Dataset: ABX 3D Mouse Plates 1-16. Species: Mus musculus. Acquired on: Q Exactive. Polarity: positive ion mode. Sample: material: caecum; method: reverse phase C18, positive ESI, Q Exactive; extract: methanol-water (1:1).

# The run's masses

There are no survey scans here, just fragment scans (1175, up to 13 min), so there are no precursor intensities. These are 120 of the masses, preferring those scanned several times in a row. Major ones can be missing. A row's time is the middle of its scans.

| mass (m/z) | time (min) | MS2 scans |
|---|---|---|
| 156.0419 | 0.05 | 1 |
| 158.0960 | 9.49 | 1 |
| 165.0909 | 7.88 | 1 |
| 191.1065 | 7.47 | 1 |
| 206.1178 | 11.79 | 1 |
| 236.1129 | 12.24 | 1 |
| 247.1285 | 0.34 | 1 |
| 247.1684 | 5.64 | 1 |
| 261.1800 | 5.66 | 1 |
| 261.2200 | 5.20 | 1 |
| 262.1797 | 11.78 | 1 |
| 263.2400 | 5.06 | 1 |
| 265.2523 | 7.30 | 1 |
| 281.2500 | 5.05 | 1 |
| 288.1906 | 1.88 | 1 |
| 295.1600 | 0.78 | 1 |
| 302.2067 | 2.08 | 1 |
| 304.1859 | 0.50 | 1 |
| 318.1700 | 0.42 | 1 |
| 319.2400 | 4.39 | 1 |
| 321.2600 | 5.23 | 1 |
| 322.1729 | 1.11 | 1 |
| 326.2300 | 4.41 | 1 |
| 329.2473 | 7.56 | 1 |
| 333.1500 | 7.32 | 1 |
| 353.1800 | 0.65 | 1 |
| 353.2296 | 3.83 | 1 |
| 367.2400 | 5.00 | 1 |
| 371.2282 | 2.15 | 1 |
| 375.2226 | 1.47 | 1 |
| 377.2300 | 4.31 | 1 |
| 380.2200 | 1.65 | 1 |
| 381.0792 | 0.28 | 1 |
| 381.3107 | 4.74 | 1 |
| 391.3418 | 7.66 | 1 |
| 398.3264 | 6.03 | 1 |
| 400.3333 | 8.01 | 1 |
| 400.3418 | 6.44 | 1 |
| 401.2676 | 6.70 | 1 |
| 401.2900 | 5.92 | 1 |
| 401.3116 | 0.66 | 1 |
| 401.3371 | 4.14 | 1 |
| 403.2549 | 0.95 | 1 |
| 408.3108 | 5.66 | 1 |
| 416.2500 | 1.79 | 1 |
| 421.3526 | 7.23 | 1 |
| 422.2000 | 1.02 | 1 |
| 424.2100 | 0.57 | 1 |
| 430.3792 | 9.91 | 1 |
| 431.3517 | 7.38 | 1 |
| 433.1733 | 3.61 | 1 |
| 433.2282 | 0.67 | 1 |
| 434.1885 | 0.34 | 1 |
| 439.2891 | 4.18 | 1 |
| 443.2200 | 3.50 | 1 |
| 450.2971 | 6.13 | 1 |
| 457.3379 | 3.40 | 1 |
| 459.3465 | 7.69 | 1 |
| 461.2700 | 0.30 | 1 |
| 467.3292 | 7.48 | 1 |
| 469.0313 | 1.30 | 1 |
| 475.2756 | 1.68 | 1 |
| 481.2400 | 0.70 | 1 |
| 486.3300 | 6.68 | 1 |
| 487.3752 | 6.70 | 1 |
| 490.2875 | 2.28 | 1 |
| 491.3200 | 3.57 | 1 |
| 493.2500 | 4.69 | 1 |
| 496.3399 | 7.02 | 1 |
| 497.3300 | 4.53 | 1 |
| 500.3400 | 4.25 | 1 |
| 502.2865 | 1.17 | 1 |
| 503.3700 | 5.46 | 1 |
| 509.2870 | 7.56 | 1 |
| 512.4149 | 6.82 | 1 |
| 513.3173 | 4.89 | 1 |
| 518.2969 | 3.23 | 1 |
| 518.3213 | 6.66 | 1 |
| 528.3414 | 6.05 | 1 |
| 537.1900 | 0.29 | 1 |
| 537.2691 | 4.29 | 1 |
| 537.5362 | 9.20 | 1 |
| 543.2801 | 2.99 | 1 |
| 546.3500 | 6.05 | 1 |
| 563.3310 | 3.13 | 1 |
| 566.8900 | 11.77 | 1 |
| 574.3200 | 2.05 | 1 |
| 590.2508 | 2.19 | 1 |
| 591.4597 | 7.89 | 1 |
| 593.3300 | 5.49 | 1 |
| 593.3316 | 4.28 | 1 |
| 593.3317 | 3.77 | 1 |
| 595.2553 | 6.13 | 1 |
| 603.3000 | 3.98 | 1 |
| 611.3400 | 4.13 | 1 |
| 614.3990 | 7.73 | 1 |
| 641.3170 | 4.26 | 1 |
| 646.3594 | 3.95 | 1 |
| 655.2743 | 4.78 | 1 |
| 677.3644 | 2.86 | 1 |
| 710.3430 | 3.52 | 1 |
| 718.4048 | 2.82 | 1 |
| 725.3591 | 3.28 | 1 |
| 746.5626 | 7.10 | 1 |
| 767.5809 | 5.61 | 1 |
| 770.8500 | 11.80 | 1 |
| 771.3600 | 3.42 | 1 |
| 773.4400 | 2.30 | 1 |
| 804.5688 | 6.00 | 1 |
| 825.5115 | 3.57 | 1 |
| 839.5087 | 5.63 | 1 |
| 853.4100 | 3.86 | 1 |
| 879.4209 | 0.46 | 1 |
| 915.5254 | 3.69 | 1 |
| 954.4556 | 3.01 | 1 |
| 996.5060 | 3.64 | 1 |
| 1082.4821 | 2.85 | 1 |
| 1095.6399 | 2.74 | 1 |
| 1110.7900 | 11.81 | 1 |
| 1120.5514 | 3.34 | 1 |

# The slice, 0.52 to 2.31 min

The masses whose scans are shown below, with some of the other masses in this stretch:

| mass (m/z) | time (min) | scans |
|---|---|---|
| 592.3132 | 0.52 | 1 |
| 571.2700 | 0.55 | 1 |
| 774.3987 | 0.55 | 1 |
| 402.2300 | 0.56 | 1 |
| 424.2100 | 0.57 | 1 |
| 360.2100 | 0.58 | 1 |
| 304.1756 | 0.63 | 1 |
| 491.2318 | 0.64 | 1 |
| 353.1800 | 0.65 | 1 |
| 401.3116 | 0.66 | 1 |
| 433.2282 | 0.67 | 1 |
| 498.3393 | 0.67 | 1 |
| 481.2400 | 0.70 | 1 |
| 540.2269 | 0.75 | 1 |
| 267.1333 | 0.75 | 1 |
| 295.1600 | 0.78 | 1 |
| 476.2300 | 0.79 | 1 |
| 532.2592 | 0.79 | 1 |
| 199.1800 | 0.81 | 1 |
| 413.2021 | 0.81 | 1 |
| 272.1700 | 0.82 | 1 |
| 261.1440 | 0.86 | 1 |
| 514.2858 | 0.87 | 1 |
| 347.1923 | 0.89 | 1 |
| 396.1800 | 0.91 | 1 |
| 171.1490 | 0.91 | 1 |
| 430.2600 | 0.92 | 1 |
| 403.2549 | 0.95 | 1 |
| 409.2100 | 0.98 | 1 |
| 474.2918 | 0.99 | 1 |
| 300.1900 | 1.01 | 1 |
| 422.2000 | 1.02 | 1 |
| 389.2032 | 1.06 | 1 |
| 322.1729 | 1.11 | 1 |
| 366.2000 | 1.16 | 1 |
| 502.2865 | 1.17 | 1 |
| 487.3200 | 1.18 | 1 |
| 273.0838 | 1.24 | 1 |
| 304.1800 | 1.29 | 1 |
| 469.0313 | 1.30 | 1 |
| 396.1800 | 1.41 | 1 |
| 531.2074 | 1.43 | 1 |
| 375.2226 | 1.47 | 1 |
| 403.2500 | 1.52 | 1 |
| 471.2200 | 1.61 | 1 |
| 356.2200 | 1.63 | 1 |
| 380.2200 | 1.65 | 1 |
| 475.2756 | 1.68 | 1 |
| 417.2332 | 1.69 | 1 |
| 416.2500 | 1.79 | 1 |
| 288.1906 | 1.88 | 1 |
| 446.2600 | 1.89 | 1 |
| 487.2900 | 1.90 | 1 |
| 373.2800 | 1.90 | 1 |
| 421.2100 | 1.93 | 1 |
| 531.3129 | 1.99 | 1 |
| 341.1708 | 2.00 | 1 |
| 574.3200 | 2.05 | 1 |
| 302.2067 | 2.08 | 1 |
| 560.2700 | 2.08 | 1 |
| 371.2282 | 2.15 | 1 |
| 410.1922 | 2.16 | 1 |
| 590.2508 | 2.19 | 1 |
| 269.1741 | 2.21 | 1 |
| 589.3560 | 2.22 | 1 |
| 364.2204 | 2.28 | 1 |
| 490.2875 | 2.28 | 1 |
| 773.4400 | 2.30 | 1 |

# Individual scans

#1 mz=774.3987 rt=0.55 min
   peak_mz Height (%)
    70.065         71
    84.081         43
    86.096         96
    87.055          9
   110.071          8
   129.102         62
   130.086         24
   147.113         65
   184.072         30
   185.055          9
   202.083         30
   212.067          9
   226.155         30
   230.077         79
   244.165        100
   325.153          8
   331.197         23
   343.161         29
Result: Likely formula C32H55N9O13 ([M+H]+, ion C32H56N9O13+).
Fragment ions:
- m/z 70.065 C4H8N+
- m/z 84.081 C5H10N+
- m/z 86.096 C5H12N+
- m/z 87.055 C3H7N2O+
- m/z 110.071 C5H8N3+
- m/z 130.086 C6H12NO2+
- m/z 147.113 C6H15N2O2+
- m/z 184.072 C7H10N3O3+
- m/z 185.055 C7H9N2O4+
- m/z 226.155 C11H20N3O2+
- m/z 230.077 C8H12N3O5+
- m/z 244.165 C11H22N3O3+

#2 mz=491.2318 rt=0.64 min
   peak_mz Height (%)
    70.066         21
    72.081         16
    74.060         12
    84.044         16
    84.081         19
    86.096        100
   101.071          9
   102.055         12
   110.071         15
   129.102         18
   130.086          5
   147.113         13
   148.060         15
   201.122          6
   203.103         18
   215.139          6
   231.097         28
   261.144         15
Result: Composition C20H35N4O10+; not identified further.
Fragment ions:
- m/z 70.066 C4H8N+
- m/z 72.081 C4H10N+
- m/z 74.060 C3H8NO+
- m/z 84.044 C4H6NO+
- m/z 84.081 C5H10N+
- m/z 86.096 C5H12N+
- m/z 101.071 C4H9N2O+
- m/z 102.055 C4H8NO2+
- m/z 110.071 C5H8N3+
- m/z 130.086 C6H12NO2+
- m/z 147.113 C6H15N2O2+
- m/z 148.060 C5H10NO4+
- m/z 203.103 C8H15N2O4+
- m/z 215.139 C10H19N2O3+
- m/z 231.097 C9H15N2O5+
- m/z 261.144 C11H21N2O5+

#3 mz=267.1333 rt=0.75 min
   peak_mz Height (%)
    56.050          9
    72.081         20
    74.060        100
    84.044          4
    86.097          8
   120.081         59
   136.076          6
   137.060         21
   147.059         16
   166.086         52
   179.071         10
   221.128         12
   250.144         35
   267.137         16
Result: Tentative: H-Thr-Phe-OH (C13H18N2O4, [M+H]+), CC(O)C(N)C(=O)NC(Cc1ccccc1)C(=O)O, or a close isomer.
Fragment ions:
- m/z 56.050 C3H6N+
- m/z 72.081 C4H10N+
- m/z 74.060 C3H8NO+
- m/z 84.044 C4H6NO+
- m/z 86.097 C5H12N+
- m/z 120.081 C8H10N+
- m/z 136.076 C8H10NO+
- m/z 137.060 C8H9O2+
- m/z 166.086 C9H12NO2+
- m/z 179.071 C10H11O3+
- m/z 221.128 C12H17N2O2+
- m/z 267.137 C13H19N2O4+ (precursor)

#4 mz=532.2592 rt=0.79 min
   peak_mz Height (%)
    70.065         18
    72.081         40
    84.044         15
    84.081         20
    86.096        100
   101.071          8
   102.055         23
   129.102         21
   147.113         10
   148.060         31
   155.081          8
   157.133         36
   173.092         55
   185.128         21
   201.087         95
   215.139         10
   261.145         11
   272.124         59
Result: Likely formula C22H37N5O10 ([M+H]+, ion C22H38N5O10+).
Fragment ions:
- m/z 70.065 C4H8N+
- m/z 72.081 C4H10N+
- m/z 84.044 C4H6NO+
- m/z 84.081 C5H10N+
- m/z 86.096 C5H12N+
- m/z 101.071 C4H9N2O+
- m/z 102.055 C4H8NO2+
- m/z 147.113 C6H15N2O2+
- m/z 148.060 C5H10NO4+
- m/z 155.081 C7H11N2O2+
- m/z 157.133 C8H17N2O+
- m/z 173.092 C7H13N2O3+
- m/z 185.128 C9H17N2O2+
- m/z 201.087 C8H13N2O4+
- m/z 215.139 C10H19N2O3+
- m/z 261.145 C11H21N2O5+
- m/z 272.124 C11H18N3O5+

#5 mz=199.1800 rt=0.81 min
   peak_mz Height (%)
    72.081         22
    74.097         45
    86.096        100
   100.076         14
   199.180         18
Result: Composition C11H23N2O+; not identified further.
Fragment ions:
- m/z 72.081 C4H10N+
- m/z 74.097 C4H12N+
- m/z 86.096 C5H12N+
- m/z 100.076 C5H10NO+
- m/z 199.180 C11H23N2O+ (precursor)

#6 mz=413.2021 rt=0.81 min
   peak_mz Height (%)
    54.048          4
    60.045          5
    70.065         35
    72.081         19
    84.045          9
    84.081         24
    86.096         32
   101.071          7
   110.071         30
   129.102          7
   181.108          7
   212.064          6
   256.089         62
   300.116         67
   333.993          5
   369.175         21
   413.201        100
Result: Likely formula C16H30N4O7 ([M+Na]+, ion C16H30N4NaO7+).
Fragment ions:
- m/z 60.045 C2H6NO+
- m/z 70.065 C4H8N+
- m/z 72.081 C4H10N+
- m/z 84.045 C4H6NO+
- m/z 84.081 C5H10N+
- m/z 86.096 C5H12N+
- m/z 101.071 C4H9N2O+
- m/z 110.071 C5H8N3+
- m/z 181.108 C8H13N4O+
- m/z 212.064 C6H11N3NaO4+
- m/z 256.089 C8H15N3NaO5+
- m/z 300.116 C10H19N3NaO6+
- m/z 413.201 C16H30N4NaO7+ (precursor)

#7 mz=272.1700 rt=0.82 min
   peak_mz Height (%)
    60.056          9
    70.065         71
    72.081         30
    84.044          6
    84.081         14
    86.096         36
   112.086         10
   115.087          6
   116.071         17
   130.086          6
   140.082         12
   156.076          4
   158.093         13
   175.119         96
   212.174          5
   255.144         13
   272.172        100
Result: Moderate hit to Prolylarginine, N=C(N)NCCCC(NC(=O)C1CCCN1)C(=O)O; C11H21N5O3 as [M+H]+. The formula is firmer than the structure. Compound class: Carboxylic acids and derivatives.
Fragment ions:
- m/z 70.065 C4H8N+
- m/z 72.081 C4H10N+
- m/z 84.044 C4H6NO+
- m/z 84.081 C5H10N+
- m/z 112.086 C5H10N3+
- m/z 115.087 C5H11N2O+
- m/z 116.071 C5H10NO2+
- m/z 130.086 C6H12NO2+
- m/z 140.082 C6H10N3O+
- m/z 158.093 C6H12N3O2+
- m/z 175.119 C6H15N4O2+
- m/z 255.144 C11H19N4O3+
- m/z 272.172 C11H22N5O3+ (precursor)

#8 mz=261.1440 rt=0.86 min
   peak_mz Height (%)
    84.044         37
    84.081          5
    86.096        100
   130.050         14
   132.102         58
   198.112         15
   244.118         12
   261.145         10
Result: Putatively gamma-Glutamylleucine (C11H20N2O5, [M+H]+): CC(C)CC(NC(=O)CCC(N)C(=O)O)C(=O)O No standard was run, so an isomer is possible. Belongs to Organic acids and derivatives / Carboxylic acids and derivatives.
Fragment ions:
- m/z 84.044 C4H6NO+
- m/z 86.096 C5H12N+
- m/z 130.050 C5H8NO3+
- m/z 132.102 C6H14NO2+
- m/z 198.112 C10H16NO3+
- m/z 244.118 C11H18NO5+
- m/z 261.145 C11H21N2O5+ (precursor)

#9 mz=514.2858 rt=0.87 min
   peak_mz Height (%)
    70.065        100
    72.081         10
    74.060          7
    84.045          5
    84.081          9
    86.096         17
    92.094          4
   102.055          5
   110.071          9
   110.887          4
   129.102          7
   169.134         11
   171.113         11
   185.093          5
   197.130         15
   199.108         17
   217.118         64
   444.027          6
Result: Likely formula C23H39N5O8 ([M+H]+, ion C23H40N5O8+). Likely class: Peptidomimetics.
Ranked candidates for C23H39N5O8 [M+H]+:
- CC(C)C(N)C(=O)N1CCCC1C(=O)NC(C(=O)N1CCCC1C(=O)NC(C(=O)O)C(C)O)C(C)O (in silico): 0.19
- none of these: 0.81
Fragment ions:
- m/z 70.065 C4H8N+
- m/z 72.081 C4H10N+
- m/z 74.060 C3H8NO+
- m/z 84.045 C4H6NO+
- m/z 84.081 C5H10N+
- m/z 86.096 C5H12N+
- m/z 102.055 C4H8NO2+
- m/z 110.071 C5H8N3+
- m/z 169.134 C9H17N2O+
- m/z 171.113 C8H15N2O2+
- m/z 185.093 C8H13N2O3+
- m/z 199.108 C9H15N2O3+
- m/z 217.118 C9H17N2O4+

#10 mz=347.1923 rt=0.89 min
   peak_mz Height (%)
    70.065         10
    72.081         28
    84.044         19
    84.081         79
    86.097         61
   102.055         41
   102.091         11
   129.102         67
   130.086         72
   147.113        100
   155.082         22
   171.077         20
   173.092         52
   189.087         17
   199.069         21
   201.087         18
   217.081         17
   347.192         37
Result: Likely formula C14H26N4O6 ([M+H]+, ion C14H27N4O6+). Likely class: Polypeptides.
Ranked candidates for C14H26N4O6 [M+H]+:
- alanylglutamyllysine, CC(N)C(=O)NC(CCC(=O)O)C(=O)NC(CCCCN)C(=O)O: 0.25
- glutamylalanyllysine, CC(NC(=O)C(N)CCC(=O)O)C(=O)NC(CCCCN)C(=O)O: 0.04
- none of these: 0.71
Fragment ions:
- m/z 70.065 C4H8N+
- m/z 72.081 C4H10N+
- m/z 84.044 C4H6NO+
- m/z 84.081 C5H10N+
- m/z 86.097 C5H12N+
- m/z 102.055 C4H8NO2+
- m/z 102.091 C5H12NO+
- m/z 130.086 C6H12NO2+
- m/z 147.113 C6H15N2O2+
- m/z 155.082 C7H11N2O2+
- m/z 171.077 C7H11N2O3+
- m/z 173.092 C7H13N2O3+
- m/z 189.087 C7H13N2O4+
- m/z 201.087 C8H13N2O4+
- m/z 217.081 C8H13N2O5+
- m/z 347.192 C14H27N4O6+ (precursor)

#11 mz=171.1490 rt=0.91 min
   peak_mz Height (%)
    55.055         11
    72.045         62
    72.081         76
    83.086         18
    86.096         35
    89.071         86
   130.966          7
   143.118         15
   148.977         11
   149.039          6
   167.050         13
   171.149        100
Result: Likely formula C9H18N2O ([M+H]+, ion C9H19N2O+).
Ranked candidates for C9H18N2O [M+H]+:
- 3-Cyclohexyl-1,1-dimethylurea, CN(C)C(=O)NC1CCCCC1: 0.17
- none of these: 0.83
Fragment ions:
- m/z 55.055 C4H7+
- m/z 72.045 C3H6NO+
- m/z 72.081 C4H10N+
- m/z 83.086 C6H11+
- m/z 86.096 C5H12N+
- m/z 89.071 C3H9N2O+
- m/z 143.118 C7H15N2O+
- m/z 171.149 C9H19N2O+ (precursor)

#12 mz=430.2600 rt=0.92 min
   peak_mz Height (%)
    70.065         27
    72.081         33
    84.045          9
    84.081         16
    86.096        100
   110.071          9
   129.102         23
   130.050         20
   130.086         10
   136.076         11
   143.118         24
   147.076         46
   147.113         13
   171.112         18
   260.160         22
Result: Small ions: 147.113 C6H15N2O2+, 147.076 C5H11N2O3+, 143.118 C7H15N2O+, 136.076 C8H10NO+, 130.050 C5H8NO3+, 110.071 C5H8N3+, 86.096 C5H12N+, 84.081 C5H10N+, 84.045 C4H6NO+, 72.081 C4H10N+, 70.065 C4H8N+. Commonly read as 86.096 (leucine or isoleucine immonium), 84.081 (lysine or pipecolate immonium), 70.065 (proline immonium), though other structures fit.

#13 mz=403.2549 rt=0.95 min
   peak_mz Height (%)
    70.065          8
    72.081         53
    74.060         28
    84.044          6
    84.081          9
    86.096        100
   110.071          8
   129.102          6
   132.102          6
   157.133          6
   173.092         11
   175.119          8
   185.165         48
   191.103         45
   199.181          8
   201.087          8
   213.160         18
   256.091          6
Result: Likely formula C18H34N4O6 ([M+H]+, ion C18H35N4O6+).
Fragment ions:
- m/z 70.065 C4H8N+
- m/z 72.081 C4H10N+
- m/z 74.060 C3H8NO+
- m/z 84.044 C4H6NO+
- m/z 84.081 C5H10N+
- m/z 86.096 C5H12N+
- m/z 110.071 C5H8N3+
- m/z 132.102 C6H14NO2+
- m/z 157.133 C8H17N2O+
- m/z 173.092 C7H13N2O3+
- m/z 175.119 C6H15N4O2+
- m/z 185.165 C10H21N2O+
- m/z 191.103 C7H15N2O4+
- m/z 199.181 C11H23N2O+
- m/z 201.087 C8H13N2O4+
- m/z 213.160 C11H21N2O2+

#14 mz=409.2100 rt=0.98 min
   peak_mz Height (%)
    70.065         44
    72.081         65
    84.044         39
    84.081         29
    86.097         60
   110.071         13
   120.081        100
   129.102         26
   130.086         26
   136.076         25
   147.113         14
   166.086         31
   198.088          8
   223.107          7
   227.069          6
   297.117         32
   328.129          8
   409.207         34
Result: Small ions: 147.113 C6H15N2O2+, 136.076 C8H10NO+, 130.086 C6H12NO2+, 120.081 C8H10N+, 110.071 C5H8N3+, 86.097 C5H12N+, 84.081 C5H10N+, 84.044 C4H6NO+, 72.081 C4H10N+, 70.065 C4H8N+. Commonly read as 136.076 (tyrosine immonium), 120.081 (phenylalanine immonium), 86.097 (leucine or isoleucine immonium), though other structures fit.

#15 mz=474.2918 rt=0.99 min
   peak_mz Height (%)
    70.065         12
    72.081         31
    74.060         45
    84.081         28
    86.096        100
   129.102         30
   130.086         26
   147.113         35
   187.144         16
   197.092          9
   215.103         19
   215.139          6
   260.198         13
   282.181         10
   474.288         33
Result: Likely formula C21H39N5O7 ([M+H]+, ion C21H40N5O7+).
Fragment ions:
- m/z 70.065 C4H8N+
- m/z 72.081 C4H10N+
- m/z 74.060 C3H8NO+
- m/z 84.081 C5H10N+
- m/z 86.096 C5H12N+
- m/z 130.086 C6H12NO2+
- m/z 147.113 C6H15N2O2+
- m/z 187.144 C9H19N2O2+
- m/z 197.092 C9H13N2O3+
- m/z 215.103 C9H15N2O4+
- m/z 215.139 C10H19N2O3+
- m/z 282.181 C14H24N3O3+
- m/z 474.288 C21H40N5O7+ (precursor)

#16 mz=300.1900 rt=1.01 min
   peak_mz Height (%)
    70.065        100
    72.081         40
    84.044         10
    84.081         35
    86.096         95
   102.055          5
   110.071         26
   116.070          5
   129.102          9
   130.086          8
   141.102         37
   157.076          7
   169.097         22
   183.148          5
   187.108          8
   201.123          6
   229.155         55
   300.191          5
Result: Level 3: related to the [M+H]+ ion of diprotin A, CCC(C)C(N)C(=O)N1CCCC1C(=O)NC(C(=O)O)C(C)CC, with -C3H6 (-42.0470 Da). Ion C14H26N3O4+, neutral C14H25N3O4. The formula is firmer than the structure.
Fragment ions:
- m/z 70.065 C4H8N+
- m/z 72.081 C4H10N+
- m/z 84.044 C4H6NO+
- m/z 84.081 C5H10N+
- m/z 86.096 C5H12N+
- m/z 116.070 C5H10NO2+
- m/z 141.102 C7H13N2O+
- m/z 169.097 C8H13N2O2+
- m/z 183.148 C10H19N2O+
- m/z 187.108 C8H15N2O3+
- m/z 229.155 C11H21N2O3+
- m/z 300.191 C14H26N3O4+ (precursor)

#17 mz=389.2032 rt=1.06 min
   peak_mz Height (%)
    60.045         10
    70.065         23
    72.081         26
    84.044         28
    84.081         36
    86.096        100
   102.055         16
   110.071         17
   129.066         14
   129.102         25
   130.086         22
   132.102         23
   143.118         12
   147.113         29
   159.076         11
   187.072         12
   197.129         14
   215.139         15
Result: Likely formula C16H28N4O7 ([M+H]+, ion C16H29N4O7+).
Fragment ions:
- m/z 60.045 C2H6NO+
- m/z 70.065 C4H8N+
- m/z 72.081 C4H10N+
- m/z 84.044 C4H6NO+
- m/z 84.081 C5H10N+
- m/z 86.096 C5H12N+
- m/z 102.055 C4H8NO2+
- m/z 110.071 C5H8N3+
- m/z 129.066 C5H9N2O2+
- m/z 130.086 C6H12NO2+
- m/z 132.102 C6H14NO2+
- m/z 143.118 C7H15N2O+
- m/z 147.113 C6H15N2O2+
- m/z 159.076 C6H11N2O3+
- m/z 187.072 C7H11N2O4+
- m/z 197.129 C10H17N2O2+
- m/z 215.139 C10H19N2O3+

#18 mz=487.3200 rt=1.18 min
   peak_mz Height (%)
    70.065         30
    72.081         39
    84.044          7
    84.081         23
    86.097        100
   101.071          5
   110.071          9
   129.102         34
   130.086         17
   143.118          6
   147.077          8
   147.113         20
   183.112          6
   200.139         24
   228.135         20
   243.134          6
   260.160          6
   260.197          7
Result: Composition C22H43N6O6+; not identified further. Likely class: Polypeptides.
Fragment ions:
- m/z 70.065 C4H8N+
- m/z 72.081 C4H10N+
- m/z 84.044 C4H6NO+
- m/z 84.081 C5H10N+
- m/z 86.097 C5H12N+
- m/z 101.071 C4H9N2O+
- m/z 110.071 C5H8N3+
- m/z 130.086 C6H12NO2+
- m/z 143.118 C7H15N2O+
- m/z 147.077 C5H11N2O3+
- m/z 147.113 C6H15N2O2+
- m/z 183.112 C9H15N2O2+
- m/z 200.139 C9H18N3O2+
- m/z 228.135 C10H18N3O3+
- m/z 243.134 C11H19N2O4+
- m/z 260.160 C11H22N3O4+
- m/z 260.197 C12H26N3O3+

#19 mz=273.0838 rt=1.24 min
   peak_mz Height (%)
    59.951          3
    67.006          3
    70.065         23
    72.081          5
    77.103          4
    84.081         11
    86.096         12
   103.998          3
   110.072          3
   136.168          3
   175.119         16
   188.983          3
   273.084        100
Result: Composition C12H14N2NaO4+; not identified further. Another ion of the same compound would help confirm this.
Fragment ions:
- m/z 67.006 C3HNO+•
- m/z 70.065 C4H8N+
- m/z 72.081 C4H10N+
- m/z 84.081 C5H10N+
- m/z 103.998 C2H2NO4+
- m/z 273.084 C12H14N2NaO4+ (precursor)

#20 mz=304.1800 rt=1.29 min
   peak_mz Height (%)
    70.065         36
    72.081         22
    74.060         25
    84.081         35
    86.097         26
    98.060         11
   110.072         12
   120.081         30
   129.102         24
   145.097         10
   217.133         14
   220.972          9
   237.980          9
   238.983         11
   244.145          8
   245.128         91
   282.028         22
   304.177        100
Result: Small ions: 145.097 C6H13N2O2+, 120.081 C8H10N+, 98.060 C5H8NO+, 86.097 C5H12N+, 84.081 C5H10N+, 74.060 C3H8NO+, 72.081 C4H10N+, 70.065 C4H8N+. Commonly read as 120.081 (phenylalanine immonium), 86.097 (leucine or isoleucine immonium), 84.081 (lysine or pipecolate immonium), though other structures fit.

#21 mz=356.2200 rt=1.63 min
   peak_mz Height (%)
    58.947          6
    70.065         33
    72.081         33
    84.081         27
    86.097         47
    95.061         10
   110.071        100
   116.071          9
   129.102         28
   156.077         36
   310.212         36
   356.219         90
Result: Small ions: 156.077 C6H10N3O2+, 116.071 C5H10NO2+, 110.071 C5H8N3+, 95.061 C5H7N2+, 86.097 C5H12N+, 84.081 C5H10N+, 72.081 C4H10N+, 70.065 C4H8N+. Commonly read as 110.071 (histidine immonium), 86.097 (leucine or isoleucine immonium), 84.081 (lysine or pipecolate immonium), though other structures fit.

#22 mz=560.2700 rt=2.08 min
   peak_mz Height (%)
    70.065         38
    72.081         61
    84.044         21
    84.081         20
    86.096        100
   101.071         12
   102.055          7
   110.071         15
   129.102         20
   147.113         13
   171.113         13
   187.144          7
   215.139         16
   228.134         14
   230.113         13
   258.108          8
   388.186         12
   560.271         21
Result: Ion formula probably C25H39N5NaO8+. Another ion of the same compound would help confirm this.
Fragment ions:
- m/z 70.065 C4H8N+
- m/z 72.081 C4H10N+
- m/z 84.044 C4H6NO+
- m/z 84.081 C5H10N+
- m/z 86.096 C5H12N+
- m/z 101.071 C4H9N2O+
- m/z 102.055 C4H8NO2+
- m/z 110.071 C5H8N3+
- m/z 147.113 C6H15N2O2+
- m/z 171.113 C8H15N2O2+
- m/z 187.144 C9H19N2O2+
- m/z 215.139 C10H19N2O3+
- m/z 228.134 C10H18N3O3+
- m/z 230.113 C9H16N3O4+
- m/z 560.271 C25H39N5NaO8+ (precursor)

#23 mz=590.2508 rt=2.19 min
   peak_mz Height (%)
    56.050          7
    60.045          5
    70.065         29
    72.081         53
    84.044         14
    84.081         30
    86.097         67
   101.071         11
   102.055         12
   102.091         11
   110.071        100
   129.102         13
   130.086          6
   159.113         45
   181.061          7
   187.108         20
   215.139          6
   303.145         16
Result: Small ions: 159.113 C7H15N2O2+, 130.086 C6H12NO2+, 110.071 C5H8N3+, 102.091 C5H12NO+, 102.055 C4H8NO2+, 101.071 C4H9N2O+, 86.097 C5H12N+, 84.081 C5H10N+, 84.044 C4H6NO+, 72.081 C4H10N+, 70.065 C4H8N+, 60.045 C2H6NO+, 56.050 C3H6N+. Commonly read as 110.071 (histidine immonium), 86.097 (leucine or isoleucine immonium), 84.081 (lysine or pipecolate immonium), though other structures fit.

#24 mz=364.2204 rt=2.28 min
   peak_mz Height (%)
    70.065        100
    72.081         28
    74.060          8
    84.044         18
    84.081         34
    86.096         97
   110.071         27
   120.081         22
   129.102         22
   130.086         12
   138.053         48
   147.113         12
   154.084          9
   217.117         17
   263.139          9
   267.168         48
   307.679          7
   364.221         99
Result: Likely formula C17H31N3O4 ([M+Na]+, ion C17H31N3NaO4+).
Ranked candidates for C17H31N3O4 [M+Na]+:
- Ile-Leu-Pro, CCC(C)C(N)C(=O)NC(CC(C)C)C(=O)N1CCCC1C(=O)O: 0.06
- Ile-Ile-Pro, CCC(C)C(N)C(=O)NC(C(=O)N1CCCC1C(=O)O)C(C)CC: 0.05
- none of these: 0.89
Fragment ions:
- m/z 70.065 C4H8N+
- m/z 72.081 C4H10N+
- m/z 74.060 C3H8NO+
- m/z 84.044 C4H6NO+
- m/z 84.081 C5H10N+
- m/z 86.096 C5H12N+
- m/z 110.071 C5H8N3+
- m/z 120.081 C8H10N+
- m/z 130.086 C6H12NO2+
- m/z 138.053 C5H9NNaO2+
- m/z 147.113 C6H15N2O2+
- m/z 154.084 C6H13NNaO2+
- m/z 217.117 C9H17N2O4+
- m/z 263.139 C14H19N2O3+
- m/z 267.168 C12H24N2NaO3+
- m/z 364.221 C17H31N3NaO4+ (precursor)

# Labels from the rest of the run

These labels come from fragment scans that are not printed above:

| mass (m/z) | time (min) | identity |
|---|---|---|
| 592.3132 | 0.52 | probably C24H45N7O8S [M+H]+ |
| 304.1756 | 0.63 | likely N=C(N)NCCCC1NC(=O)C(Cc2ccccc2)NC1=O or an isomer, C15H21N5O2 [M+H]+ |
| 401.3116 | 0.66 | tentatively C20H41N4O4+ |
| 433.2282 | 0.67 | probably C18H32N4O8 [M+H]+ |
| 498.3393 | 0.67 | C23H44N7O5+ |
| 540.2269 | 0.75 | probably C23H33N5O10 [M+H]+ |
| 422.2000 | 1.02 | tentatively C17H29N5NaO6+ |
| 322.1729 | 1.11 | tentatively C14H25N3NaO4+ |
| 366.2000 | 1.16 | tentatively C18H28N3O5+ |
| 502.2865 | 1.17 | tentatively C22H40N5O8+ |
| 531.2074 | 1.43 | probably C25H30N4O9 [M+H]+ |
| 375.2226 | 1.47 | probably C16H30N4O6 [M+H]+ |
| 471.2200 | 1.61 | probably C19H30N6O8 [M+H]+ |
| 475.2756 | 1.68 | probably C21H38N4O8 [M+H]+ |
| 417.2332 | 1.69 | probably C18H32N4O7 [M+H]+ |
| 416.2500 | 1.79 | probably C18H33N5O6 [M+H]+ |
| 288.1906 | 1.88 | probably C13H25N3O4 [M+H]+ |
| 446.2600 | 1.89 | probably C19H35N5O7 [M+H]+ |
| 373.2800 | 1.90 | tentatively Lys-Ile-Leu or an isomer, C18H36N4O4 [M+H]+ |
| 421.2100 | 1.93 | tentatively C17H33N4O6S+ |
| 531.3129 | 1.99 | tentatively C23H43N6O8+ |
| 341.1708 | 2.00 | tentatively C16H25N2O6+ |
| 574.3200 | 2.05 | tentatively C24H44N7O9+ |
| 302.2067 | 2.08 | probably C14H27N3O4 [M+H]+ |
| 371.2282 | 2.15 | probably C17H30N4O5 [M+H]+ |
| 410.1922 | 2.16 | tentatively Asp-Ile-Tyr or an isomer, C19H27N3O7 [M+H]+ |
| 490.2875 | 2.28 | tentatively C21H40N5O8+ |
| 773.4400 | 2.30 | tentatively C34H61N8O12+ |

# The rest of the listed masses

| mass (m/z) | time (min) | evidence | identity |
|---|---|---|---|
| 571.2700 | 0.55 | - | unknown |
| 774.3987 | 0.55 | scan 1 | probably C32H55N9O13 [M+H]+ |
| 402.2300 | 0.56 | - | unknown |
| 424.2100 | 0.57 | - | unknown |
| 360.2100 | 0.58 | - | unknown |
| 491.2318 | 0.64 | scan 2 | C20H35N4O10+ |
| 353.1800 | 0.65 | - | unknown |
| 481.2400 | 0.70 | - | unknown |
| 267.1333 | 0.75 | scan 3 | tentatively H-Thr-Phe-OH or an isomer, C13H18N2O4 [M+H]+ |
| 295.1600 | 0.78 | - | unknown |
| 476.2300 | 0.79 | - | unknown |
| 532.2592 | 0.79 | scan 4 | probably C22H37N5O10 [M+H]+ |
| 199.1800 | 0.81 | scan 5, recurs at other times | C11H23N2O+ (perhaps background, or a peak's tail) |
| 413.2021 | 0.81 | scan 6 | probably C16H30N4O7 [M+Na]+ |
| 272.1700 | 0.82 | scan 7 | tentatively Prolylarginine or an isomer, C11H21N5O3 [M+H]+ |
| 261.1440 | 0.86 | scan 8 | putatively gamma-Glutamylleucine or an isomer, C11H20N2O5 [M+H]+ |
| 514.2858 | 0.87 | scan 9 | probably C23H39N5O8 [M+H]+ |
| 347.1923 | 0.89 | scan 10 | probably C14H26N4O6 [M+H]+ |
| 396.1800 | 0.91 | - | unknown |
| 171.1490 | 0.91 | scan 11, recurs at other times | probably C9H18N2O [M+H]+ (perhaps background, or a peak's tail) |
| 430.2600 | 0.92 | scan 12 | unknown |
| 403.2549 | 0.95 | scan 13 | probably C18H34N4O6 [M+H]+ |
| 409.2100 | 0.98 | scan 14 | unknown |
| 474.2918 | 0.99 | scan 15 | probably C21H39N5O7 [M+H]+ |
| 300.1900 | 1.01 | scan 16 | probably C14H25N3O4 [M+H]+ |
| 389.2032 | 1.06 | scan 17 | probably C16H28N4O7 [M+H]+ |
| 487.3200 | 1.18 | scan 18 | C22H43N6O6+ |
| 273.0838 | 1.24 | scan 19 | probably C12H14N2NaO4+ |
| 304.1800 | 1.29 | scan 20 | unknown |
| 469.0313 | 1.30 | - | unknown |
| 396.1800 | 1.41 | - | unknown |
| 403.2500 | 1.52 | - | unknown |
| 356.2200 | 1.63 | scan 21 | unknown |
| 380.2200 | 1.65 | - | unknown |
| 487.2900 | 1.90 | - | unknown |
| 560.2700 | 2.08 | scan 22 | tentatively C25H39N5NaO8+ |
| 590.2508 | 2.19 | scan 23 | unknown |
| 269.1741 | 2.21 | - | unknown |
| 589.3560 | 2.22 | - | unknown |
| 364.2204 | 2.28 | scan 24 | probably C17H31N3O4 [M+Na]+ |